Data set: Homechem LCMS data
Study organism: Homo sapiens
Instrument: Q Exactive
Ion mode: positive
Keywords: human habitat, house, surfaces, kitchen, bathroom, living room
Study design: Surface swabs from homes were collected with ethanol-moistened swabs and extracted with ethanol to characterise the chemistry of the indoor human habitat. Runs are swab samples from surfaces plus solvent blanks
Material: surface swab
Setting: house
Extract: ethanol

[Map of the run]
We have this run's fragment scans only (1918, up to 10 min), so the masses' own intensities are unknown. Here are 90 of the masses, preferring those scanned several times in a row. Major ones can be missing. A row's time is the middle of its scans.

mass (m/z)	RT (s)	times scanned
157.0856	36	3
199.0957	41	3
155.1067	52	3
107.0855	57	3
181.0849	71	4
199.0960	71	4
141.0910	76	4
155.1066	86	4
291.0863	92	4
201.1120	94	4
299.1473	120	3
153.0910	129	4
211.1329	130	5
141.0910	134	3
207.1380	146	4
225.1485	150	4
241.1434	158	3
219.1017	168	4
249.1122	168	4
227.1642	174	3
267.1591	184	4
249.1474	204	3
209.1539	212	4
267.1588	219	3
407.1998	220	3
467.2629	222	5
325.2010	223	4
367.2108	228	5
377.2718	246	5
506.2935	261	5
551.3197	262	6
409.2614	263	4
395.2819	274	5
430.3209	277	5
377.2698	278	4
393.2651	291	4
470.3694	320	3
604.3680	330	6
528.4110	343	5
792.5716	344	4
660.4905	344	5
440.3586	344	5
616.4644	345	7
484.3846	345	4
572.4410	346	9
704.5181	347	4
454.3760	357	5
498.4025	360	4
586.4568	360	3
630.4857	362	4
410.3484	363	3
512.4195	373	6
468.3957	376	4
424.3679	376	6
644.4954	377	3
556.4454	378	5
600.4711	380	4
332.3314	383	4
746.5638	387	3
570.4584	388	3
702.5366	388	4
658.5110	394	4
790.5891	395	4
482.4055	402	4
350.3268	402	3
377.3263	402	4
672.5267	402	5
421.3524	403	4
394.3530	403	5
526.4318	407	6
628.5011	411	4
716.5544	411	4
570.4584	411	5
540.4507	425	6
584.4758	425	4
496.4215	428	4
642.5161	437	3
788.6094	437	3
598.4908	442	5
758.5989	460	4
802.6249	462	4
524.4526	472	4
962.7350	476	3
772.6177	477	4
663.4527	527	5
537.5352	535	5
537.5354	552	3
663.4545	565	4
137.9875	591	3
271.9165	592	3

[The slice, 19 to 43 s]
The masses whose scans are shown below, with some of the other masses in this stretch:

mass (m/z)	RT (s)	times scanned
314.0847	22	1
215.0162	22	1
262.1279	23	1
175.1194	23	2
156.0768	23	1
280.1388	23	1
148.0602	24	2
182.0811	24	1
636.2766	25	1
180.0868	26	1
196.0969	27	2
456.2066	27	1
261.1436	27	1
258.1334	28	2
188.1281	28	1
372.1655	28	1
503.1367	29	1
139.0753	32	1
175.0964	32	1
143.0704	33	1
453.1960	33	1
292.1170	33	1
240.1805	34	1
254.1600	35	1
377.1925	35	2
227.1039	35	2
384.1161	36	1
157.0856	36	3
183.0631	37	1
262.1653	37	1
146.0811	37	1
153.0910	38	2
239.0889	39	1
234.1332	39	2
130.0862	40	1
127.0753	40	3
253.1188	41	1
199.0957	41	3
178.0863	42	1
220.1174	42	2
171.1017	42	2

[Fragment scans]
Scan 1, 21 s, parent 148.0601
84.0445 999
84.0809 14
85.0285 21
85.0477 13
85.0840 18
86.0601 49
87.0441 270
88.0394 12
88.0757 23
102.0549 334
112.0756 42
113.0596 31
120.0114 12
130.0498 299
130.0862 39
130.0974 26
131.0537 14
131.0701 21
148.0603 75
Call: glutamic acid, C5H9NO4, [M+H]+, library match (level 2). SMILES C(CC(=O)O)C(N)C(=O)O. Belongs to Organic acids and derivatives > Carboxylic acids and derivatives.
Assigned peaks:
- 148.0603 C5H10NO4+ (precursor)
- 130.0498 C5H8NO3+
- 102.0549 C4H8NO2+
- 85.0285 C4H5O2+
- 84.0445 C4H6NO+

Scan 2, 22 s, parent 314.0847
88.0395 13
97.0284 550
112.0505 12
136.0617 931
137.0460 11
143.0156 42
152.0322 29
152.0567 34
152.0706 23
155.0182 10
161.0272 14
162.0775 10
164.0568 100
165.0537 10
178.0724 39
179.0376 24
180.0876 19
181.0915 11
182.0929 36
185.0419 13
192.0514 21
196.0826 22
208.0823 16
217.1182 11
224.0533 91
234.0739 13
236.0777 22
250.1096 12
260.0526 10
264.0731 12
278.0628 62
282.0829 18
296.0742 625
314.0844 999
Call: Ion formula probably C11H17NNaO8+.
Assigned peaks:
- 314.0844 C11H17NNaO8+ (precursor)
- 296.0742 C11H15NNaO7+
- 224.0533 C8H11NNaO5+
- 97.0284 C5H5O2+

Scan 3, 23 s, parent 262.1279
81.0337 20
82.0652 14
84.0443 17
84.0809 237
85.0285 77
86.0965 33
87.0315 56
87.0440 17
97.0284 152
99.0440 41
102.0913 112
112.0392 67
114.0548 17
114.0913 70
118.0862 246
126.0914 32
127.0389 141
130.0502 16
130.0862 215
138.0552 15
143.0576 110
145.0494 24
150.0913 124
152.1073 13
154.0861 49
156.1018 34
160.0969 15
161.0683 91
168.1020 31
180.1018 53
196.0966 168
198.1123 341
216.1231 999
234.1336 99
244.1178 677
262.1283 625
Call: Ion formula C11H20NO6+; adduct and structure open. Likely class: Carboxylic acids and derivatives.
Assigned peaks:
- 262.1283 C11H20NO6+ (precursor)
- 244.1178 C11H18NO5+
- 234.1336 C10H20NO5+
- 216.1231 C10H18NO4+
- 198.1123 C10H16NO3+
- 196.0966 C10H14NO3+
- 180.1018 C10H14NO2+
- 154.0861 C8H12NO2+
- 150.0913 C9H12NO+
- 130.0862 C6H12NO2+
- 127.0389 C6H7O3+
- 118.0862 C5H12NO2+
- 114.0913 C6H12NO+
- 112.0392 C5H6NO2+
- 102.0913 C5H12NO+
- 99.0440 C5H7O2+
- 97.0284 C5H5O2+
- 85.0285 C4H5O2+
- 84.0809 C5H10N+

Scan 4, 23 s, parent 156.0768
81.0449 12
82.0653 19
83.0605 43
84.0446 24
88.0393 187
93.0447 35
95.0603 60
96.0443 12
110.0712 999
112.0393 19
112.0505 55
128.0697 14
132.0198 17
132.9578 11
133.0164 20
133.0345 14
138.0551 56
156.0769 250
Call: Ion C6H10N3O2+, likely [M+H]+ of C6H9N3O2; structure open. Likely class: Carboxylic acids and derivatives.
Assigned peaks:
- 156.0769 C6H10N3O2+ (precursor)
- 112.0505 C4H6N3O+
- 110.0712 C5H8N3+
- 95.0603 C5H7N2+
- 88.0393 C3H6NO2+
- 83.0605 C4H7N2+
Chance of each structure for C6H9N3O2 [M+H]+:
- 3-(1-Pyrazolyl)-alanine, NC(Cn1cccn1)C(=O)O 24%
- histidine, NC(Cc1c[nH]cn1)C(=O)O 8%
- other 68%

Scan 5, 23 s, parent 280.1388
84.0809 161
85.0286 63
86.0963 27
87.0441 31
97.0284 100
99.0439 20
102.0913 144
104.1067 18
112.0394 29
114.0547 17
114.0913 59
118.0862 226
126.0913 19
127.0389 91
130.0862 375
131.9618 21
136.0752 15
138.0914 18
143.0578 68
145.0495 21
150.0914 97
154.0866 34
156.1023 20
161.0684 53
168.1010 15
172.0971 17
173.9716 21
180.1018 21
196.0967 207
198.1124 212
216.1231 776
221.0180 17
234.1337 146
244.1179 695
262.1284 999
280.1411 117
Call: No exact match. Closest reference: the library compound, CC(C)CC(NC(C=O)C(O)C(O)C(O)CO)C(=O)O ([M+H]+ 294.1547), shifted by -14.0157 (-CH2). (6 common, 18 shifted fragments) Formula C11H21NO7, [M+H]+. Most simply one CH2 fewer (demethylated form or lower homolog), position undetermined. The scaffold is a hypothesis.
Assigned peaks:
- 280.1411 C11H22NO7+ (precursor)
- 262.1284 C11H20NO6+
- 244.1179 C11H18NO5+
- 234.1337 C10H20NO5+
- 216.1231 C10H18NO4+
- 198.1124 C10H16NO3+
- 196.0967 C10H14NO3+
- 180.1018 C10H14NO2+
- 172.0971 C8H14NO3+
- 168.1010 C9H14NO2+
- 156.1023 C8H14NO2+
- 150.0914 C9H12NO+
- 138.0914 C8H12NO+
- 127.0389 C6H7O3+
- 126.0913 C7H12NO+
- 118.0862 C5H12NO2+
- 114.0913 C6H12NO+
- 114.0547 C5H8NO2+
- 99.0439 C5H7O2+
- 97.0284 C5H5O2+
- 86.0963 C5H12N+
- 85.0286 C4H5O2+

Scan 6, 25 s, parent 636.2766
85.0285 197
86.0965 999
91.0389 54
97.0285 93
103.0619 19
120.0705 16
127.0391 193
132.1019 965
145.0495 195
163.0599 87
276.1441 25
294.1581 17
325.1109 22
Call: Candidate ion formulas, none certain: C28H47NO13P+ 0.11. Fragments with one fitting formula: 132.1019 C6H14NO2+, 127.0391 C6H7O3+, 97.0285 C5H5O2+, 91.0389 C3H7O3+, 86.0965 C5H12N+, 85.0285 C4H5O2+.

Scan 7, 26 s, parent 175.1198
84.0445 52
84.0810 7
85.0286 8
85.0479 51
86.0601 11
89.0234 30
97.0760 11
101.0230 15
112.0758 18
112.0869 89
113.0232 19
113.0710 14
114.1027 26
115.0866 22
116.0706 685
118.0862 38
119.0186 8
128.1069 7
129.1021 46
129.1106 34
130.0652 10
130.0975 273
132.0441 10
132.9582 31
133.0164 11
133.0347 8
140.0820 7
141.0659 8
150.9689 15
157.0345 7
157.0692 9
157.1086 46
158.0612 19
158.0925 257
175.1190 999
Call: [M+H]+ of C6H14N4O2, probably Arginine, NC(N)=NCCCC(N)C(=O)O. Likely class: Carboxylic acids and derivatives.
Assigned peaks:
- 175.1190 C6H15N4O2+ (precursor)
- 158.0925 C6H12N3O2+
- 157.1086 C6H13N4O+
- 130.0975 C5H12N3O+
- 118.0862 C5H12NO2+ from *CCCC(N)C(=O)O
- 116.0706 C5H10NO2+ from *CCCC(N)C(=O)O
- 112.0869 C5H10N3+
- 84.0445 C4H6NO+
Chance of each structure for C6H14N4O2 [M+H]+:
- Arginine, NC(N)=NCCCC(N)C(=O)O 80%
- other 20%

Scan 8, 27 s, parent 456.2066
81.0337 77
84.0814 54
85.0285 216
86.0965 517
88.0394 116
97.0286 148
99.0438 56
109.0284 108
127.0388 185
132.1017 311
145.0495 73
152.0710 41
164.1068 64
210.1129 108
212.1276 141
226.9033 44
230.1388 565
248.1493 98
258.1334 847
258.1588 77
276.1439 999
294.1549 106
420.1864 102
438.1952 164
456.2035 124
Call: Ion C18H34NO12+, likely [M+H]+ of C18H33NO12; structure open.
Assigned peaks:
- 456.2035 C18H34NO12+ (precursor)
- 438.1952 C18H32NO11+
- 420.1864 C18H30NO10+
- 294.1549 C12H24NO7+
- 276.1439 C12H22NO6+
- 258.1334 C12H20NO5+
- 248.1493 C11H22NO5+
- 230.1388 C11H20NO4+
- 212.1276 C11H18NO3+
- 210.1129 C11H16NO3+
- 164.1068 C10H14NO+
- 152.0710 C8H10NO2+
- 145.0495 C6H9O4+
- 132.1017 C6H14NO2+
- 127.0388 C6H7O3+
- 109.0284 C6H5O2+
- 99.0438 C5H7O2+
- 97.0286 C5H5O2+
- 88.0394 C3H6NO2+
- 86.0965 C5H12N+
- 85.0285 C4H5O2+
- 84.0814 C5H10N+
- 81.0337 C5H5O+
Chance of each structure for C18H33NO12 [M+H]+:
- CC(C)CC(NCC1(O)OCC(O)C(OC2OC(CO)C(O)C(O)C2O)C1O)C(=O)O 23%
- CC(C)CC(NCC1(O)OC(CO)C(OC2OC(CO)C(O)C(O)C2O)C1O)C(=O)O 13%
- other 64%

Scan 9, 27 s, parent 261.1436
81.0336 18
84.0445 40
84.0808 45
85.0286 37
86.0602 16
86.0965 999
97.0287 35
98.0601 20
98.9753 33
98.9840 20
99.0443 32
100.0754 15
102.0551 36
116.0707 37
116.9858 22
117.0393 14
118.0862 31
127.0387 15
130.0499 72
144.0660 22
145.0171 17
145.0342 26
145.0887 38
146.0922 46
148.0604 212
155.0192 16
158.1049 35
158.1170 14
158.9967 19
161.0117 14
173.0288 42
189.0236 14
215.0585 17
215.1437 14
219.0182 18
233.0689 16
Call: Tentative: Leu-Glu (C11H20N2O5, [M+H]+), CC(C)CC(N)C(=O)NC(CCC(=O)O)C(=O)O, or a close isomer. The spectrum does not separate it from Isoleucylglutamate (CCC(C)C(N)C(=O)NC(CCC(=O)O)C(=O)O). Belongs to Organic acids and derivatives / Carboxylic acids and derivatives.
Assigned peaks:
- 148.0604 C5H10NO4+
- 130.0499 C5H8NO3+
- 118.0862 C5H12NO2+
- 116.0707 C5H10NO2+
- 102.0551 C4H8NO2+
- 100.0754 C5H10NO+
- 86.0965 C5H12N+
- 85.0286 C4H5O2+
- 84.0808 C5H10N+
- 84.0445 C4H6NO+

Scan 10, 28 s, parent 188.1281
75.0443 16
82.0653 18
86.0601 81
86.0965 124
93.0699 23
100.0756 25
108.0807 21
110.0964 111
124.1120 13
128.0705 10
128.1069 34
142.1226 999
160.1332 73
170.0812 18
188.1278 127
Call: Ion formula C9H18NO3+; adduct and structure open. Likely class: Carboxylic acids and derivatives.
Assigned peaks:
- 188.1278 C9H18NO3+ (precursor)
- 160.1332 C8H18NO2+
- 142.1226 C8H16NO+
- 110.0964 C7H12N+
- 86.0965 C5H12N+
- 86.0601 C4H8NO+
Chance of each structure for C9H19NO4 [M+H-H2O]+:
- CC(C)CC(NC(C)C(O)O)C(=O)O 15%
- CCC(C)C(NC(C)C(O)O)C(=O)O 3%
- other 82%

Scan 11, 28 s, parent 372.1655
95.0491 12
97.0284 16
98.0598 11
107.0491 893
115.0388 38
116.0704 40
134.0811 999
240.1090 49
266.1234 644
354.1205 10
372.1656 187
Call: Ion formula probably C17H26NO8+. Another ion of the same compound would help confirm this.
Assigned peaks:
- 372.1656 C17H26NO8+ (precursor)
- 266.1234 C10H20NO7+
- 134.0811 C5H12NO3+
- 107.0491 C7H7O+

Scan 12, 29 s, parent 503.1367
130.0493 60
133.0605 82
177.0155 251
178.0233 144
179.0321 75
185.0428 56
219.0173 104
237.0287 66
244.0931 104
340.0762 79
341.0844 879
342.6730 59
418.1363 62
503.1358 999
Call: Ion C19H28NaO14+, likely [M+Na]+ of C19H28O14; structure open. Likely class: Organooxygen compounds.
Assigned peaks:
- 503.1358 C19H28NaO14+ (precursor)
- 341.0844 C13H18NaO9+
- 244.0931 C11H16O6+•
- 185.0428 C6H10NaO5+
- 179.0321 C7H8NaO4+
- 178.0233 C7H7NaO4+•
- 177.0155 C7H6NaO4+
Chance of each structure for C19H28O14 [M+Na]+:
- COc1cc(O)cc(OC2OC(CO)C(O)C(O)C2O)c1OC1OC(CO)C(O)C(O)C1O (in silico) 11%
- COc1c(OC2OC(CO)C(O)C(O)C2O)ccc(OC2OC(CO)C(O)C(O)C2O)c1O (in silico) 4%
- COc1cc(OC2OC(CO)C(O)C(O)C2O)cc(O)c1OC1OC(CO)C(O)C(O)C1O (in silico) 4%
- other 81%

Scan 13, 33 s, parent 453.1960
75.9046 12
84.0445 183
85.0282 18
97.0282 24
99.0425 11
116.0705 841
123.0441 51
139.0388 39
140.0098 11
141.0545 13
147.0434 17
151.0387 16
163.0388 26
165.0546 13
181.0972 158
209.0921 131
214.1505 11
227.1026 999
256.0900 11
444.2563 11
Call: Ion formula C20H29N4O8+; adduct and structure open.
Assigned peaks:
- 227.1026 C10H15N2O4+
- 209.0921 C10H13N2O3+
- 181.0972 C9H13N2O2+
- 123.0441 C7H7O2+
- 116.0705 C5H10NO2+
- 84.0445 C4H6NO+

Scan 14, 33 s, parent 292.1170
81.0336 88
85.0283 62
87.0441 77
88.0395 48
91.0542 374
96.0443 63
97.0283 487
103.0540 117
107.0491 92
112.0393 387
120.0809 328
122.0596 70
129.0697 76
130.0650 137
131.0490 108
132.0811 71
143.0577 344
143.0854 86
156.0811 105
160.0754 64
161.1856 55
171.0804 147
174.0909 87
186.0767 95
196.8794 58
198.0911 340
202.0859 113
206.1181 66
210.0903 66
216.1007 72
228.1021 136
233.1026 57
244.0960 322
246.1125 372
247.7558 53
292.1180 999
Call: Ion formula probably C15H18NO5+.
Assigned peaks:
- 292.1180 C15H18NO5+ (precursor)
- 246.1125 C14H16NO3+
- 244.0960 C14H14NO3+
- 228.1021 C14H14NO2+
- 206.1181 C12H16NO2+
- 202.0859 C12H12NO2+
- 198.0911 C13H12NO+
- 186.0767 C8H12NO4+
- 174.0909 C11H12NO+
- 171.0804 C12H11O+
- 160.0754 C10H10NO+
- 156.0811 C11H10N+
- 143.0854 C11H11+
- 132.0811 C9H10N+
- 131.0490 C9H7O+
- 130.0650 C9H8N+
- 129.0697 C10H9+
- 122.0596 C7H8NO+
- 120.0809 C8H10N+
- 112.0393 C5H6NO2+
- 107.0491 C7H7O+
- 103.0540 C8H7+
- 97.0283 C5H5O2+
- 96.0443 C5H6NO+
- 91.0542 C7H7+
- 88.0395 C3H6NO2+
- 87.0441 C4H7O2+
- 85.0283 C4H5O2+
- 81.0336 C5H5O+

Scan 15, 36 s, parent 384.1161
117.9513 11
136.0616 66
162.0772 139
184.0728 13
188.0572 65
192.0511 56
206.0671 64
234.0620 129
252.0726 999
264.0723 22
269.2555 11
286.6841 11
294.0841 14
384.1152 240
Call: Level 2: S-N6-succinyladenosine | C14H17N5O8 | [M+H]+ | O=C(O)CC(Nc1ncnc2c1ncn2C1OC(CO)C(O)C1O)C(=O)O. (Purine nucleosides).
Assigned peaks:
- 384.1152 C14H18N5O8+ (precursor)
- 252.0726 C9H10N5O4+ from *n1cnc2c(NC(CC(=O)O)C(=O)O)ncnc21
- 234.0620 C9H8N5O3+
- 206.0671 C8H8N5O2+
- 188.0572 C8H6N5O+
- 162.0772 C7H8N5+
- 136.0616 C5H6N5+ protonated adenine

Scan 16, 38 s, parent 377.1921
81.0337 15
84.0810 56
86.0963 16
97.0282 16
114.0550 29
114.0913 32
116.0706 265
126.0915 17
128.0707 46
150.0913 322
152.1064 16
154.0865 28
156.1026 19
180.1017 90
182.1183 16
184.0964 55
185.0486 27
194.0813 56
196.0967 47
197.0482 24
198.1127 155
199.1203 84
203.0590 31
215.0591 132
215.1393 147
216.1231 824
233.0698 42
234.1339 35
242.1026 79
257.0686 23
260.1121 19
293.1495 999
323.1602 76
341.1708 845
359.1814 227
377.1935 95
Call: Ion C16H29N2O8+, likely [M+H]+ of C16H28N2O8; structure open. Likely class: Carboxylic acids and derivatives.
Assigned peaks:
- 377.1935 C16H29N2O8+ (precursor)
- 359.1814 C16H27N2O7+
- 341.1708 C16H25N2O6+
- 323.1602 C16H23N2O5+
- 293.1495 C15H21N2O4+
- 242.1026 C11H16NO5+
- 216.1231 C10H18NO4+
- 215.1393 C10H19N2O3+
- 198.1127 C10H16NO3+
- 196.0967 C10H14NO3+
- 194.0813 C10H12NO3+
- 184.0964 C9H14NO3+
- 180.1017 C10H14NO2+
- 150.0913 C9H12NO+
- 128.0707 C6H10NO2+
- 116.0706 C5H10NO2+
- 84.0810 C5H10N+
Chance of each structure for C16H28N2O8 [M+H]+:
- CC(C)C(NCC(=O)C(O)C(O)C(O)CO)C(=O)N1CCCC1C(=O)O (in silico) 9%
- CC(C)C(NCC1(O)OC(CO)C(O)C1O)C(=O)N1CCCC1C(=O)O (in silico) 5%
- other 86%

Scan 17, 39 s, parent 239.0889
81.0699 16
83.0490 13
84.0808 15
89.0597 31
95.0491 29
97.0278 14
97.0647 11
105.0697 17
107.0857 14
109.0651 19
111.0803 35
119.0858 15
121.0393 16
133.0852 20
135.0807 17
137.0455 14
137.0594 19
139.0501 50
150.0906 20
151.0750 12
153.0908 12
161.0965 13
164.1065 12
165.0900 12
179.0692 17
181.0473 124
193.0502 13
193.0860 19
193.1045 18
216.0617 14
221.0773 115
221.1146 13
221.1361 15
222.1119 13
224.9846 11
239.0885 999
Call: Level 4: C8H10N6O3 | [M+H]+.
Assigned peaks:
- 239.0885 C8H11N6O3+ (precursor)
- 221.0773 C8H9N6O2+
- 150.0906 C7H10N4+•
- 139.0501 C6H7N2O2+
- 137.0455 C5H5N4O+
- 121.0393 C6H5N2O+
- 89.0597 C4H9O2+
- 84.0808 C5H10N+

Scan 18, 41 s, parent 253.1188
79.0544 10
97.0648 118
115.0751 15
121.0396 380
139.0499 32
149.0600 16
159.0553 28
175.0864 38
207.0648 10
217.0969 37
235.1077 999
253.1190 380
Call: Ion C12H17N2O4+, likely [M+H]+ of C12H16N2O4; structure open.
Assigned peaks:
- 253.1190 C12H17N2O4+ (precursor)
- 235.1077 C12H15N2O3+
- 121.0396 C6H5N2O+
- 97.0648 C6H9O+

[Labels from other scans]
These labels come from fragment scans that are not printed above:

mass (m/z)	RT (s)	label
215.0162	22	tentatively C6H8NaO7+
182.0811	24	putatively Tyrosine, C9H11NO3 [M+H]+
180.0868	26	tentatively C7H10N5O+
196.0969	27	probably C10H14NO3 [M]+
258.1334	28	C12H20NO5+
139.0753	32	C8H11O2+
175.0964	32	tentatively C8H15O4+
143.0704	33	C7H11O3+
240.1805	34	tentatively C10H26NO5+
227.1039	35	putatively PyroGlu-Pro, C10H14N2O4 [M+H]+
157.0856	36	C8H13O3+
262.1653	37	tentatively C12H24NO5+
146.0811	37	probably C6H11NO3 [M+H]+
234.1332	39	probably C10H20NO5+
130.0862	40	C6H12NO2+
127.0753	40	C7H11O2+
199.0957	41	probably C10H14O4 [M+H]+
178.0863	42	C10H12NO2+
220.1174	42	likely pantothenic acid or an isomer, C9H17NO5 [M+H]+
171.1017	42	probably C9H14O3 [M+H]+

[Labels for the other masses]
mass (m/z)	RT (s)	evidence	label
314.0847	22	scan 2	tentatively C11H17NNaO8+
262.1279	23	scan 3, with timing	probably [M+H-H2O]+ of the molecule that gives 280.1388 (C11H21NO7)
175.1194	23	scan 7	likely Arginine, C6H14N4O2 [M+H]+
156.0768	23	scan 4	probably C6H9N3O2 [M+H]+
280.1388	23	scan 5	probably C11H21NO7 [M+H]+
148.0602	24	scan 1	putatively glutamic acid, C5H9NO4 [M+H]+
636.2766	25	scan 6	unknown
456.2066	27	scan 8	probably C18H33NO12 [M+H]+
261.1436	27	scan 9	tentatively Leu-Glu or an isomer, C11H20N2O5 [M+H]+
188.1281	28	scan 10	C9H18NO3+
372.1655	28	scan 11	tentatively C17H26NO8+
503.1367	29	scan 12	probably C19H28O14 [M+Na]+
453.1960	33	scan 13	C20H29N4O8+
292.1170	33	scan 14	tentatively C15H18NO5+
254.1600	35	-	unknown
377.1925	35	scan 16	probably C16H28N2O8 [M+H]+
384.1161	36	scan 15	putatively S-N6-succinyladenosine, C14H17N5O8 [M+H]+
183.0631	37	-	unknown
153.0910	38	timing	probably [M+H-H2O]+ of the molecule that gives 171.1017 (C9H14O3)
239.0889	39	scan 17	probably C8H10N6O3 [M+H]+
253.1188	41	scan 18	probably C12H16N2O4 [M+H]+

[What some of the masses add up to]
- At 23 s, 2 masses probably come from one molecule, C11H21NO7: 280.1388 [M+H]+ and 262.1279 [M+H-H2O]+.
- At 42 s, 2 masses probably come from one molecule, C9H14O3: 171.1017 [M+H]+ and 153.0910 [M+H-H2O]+.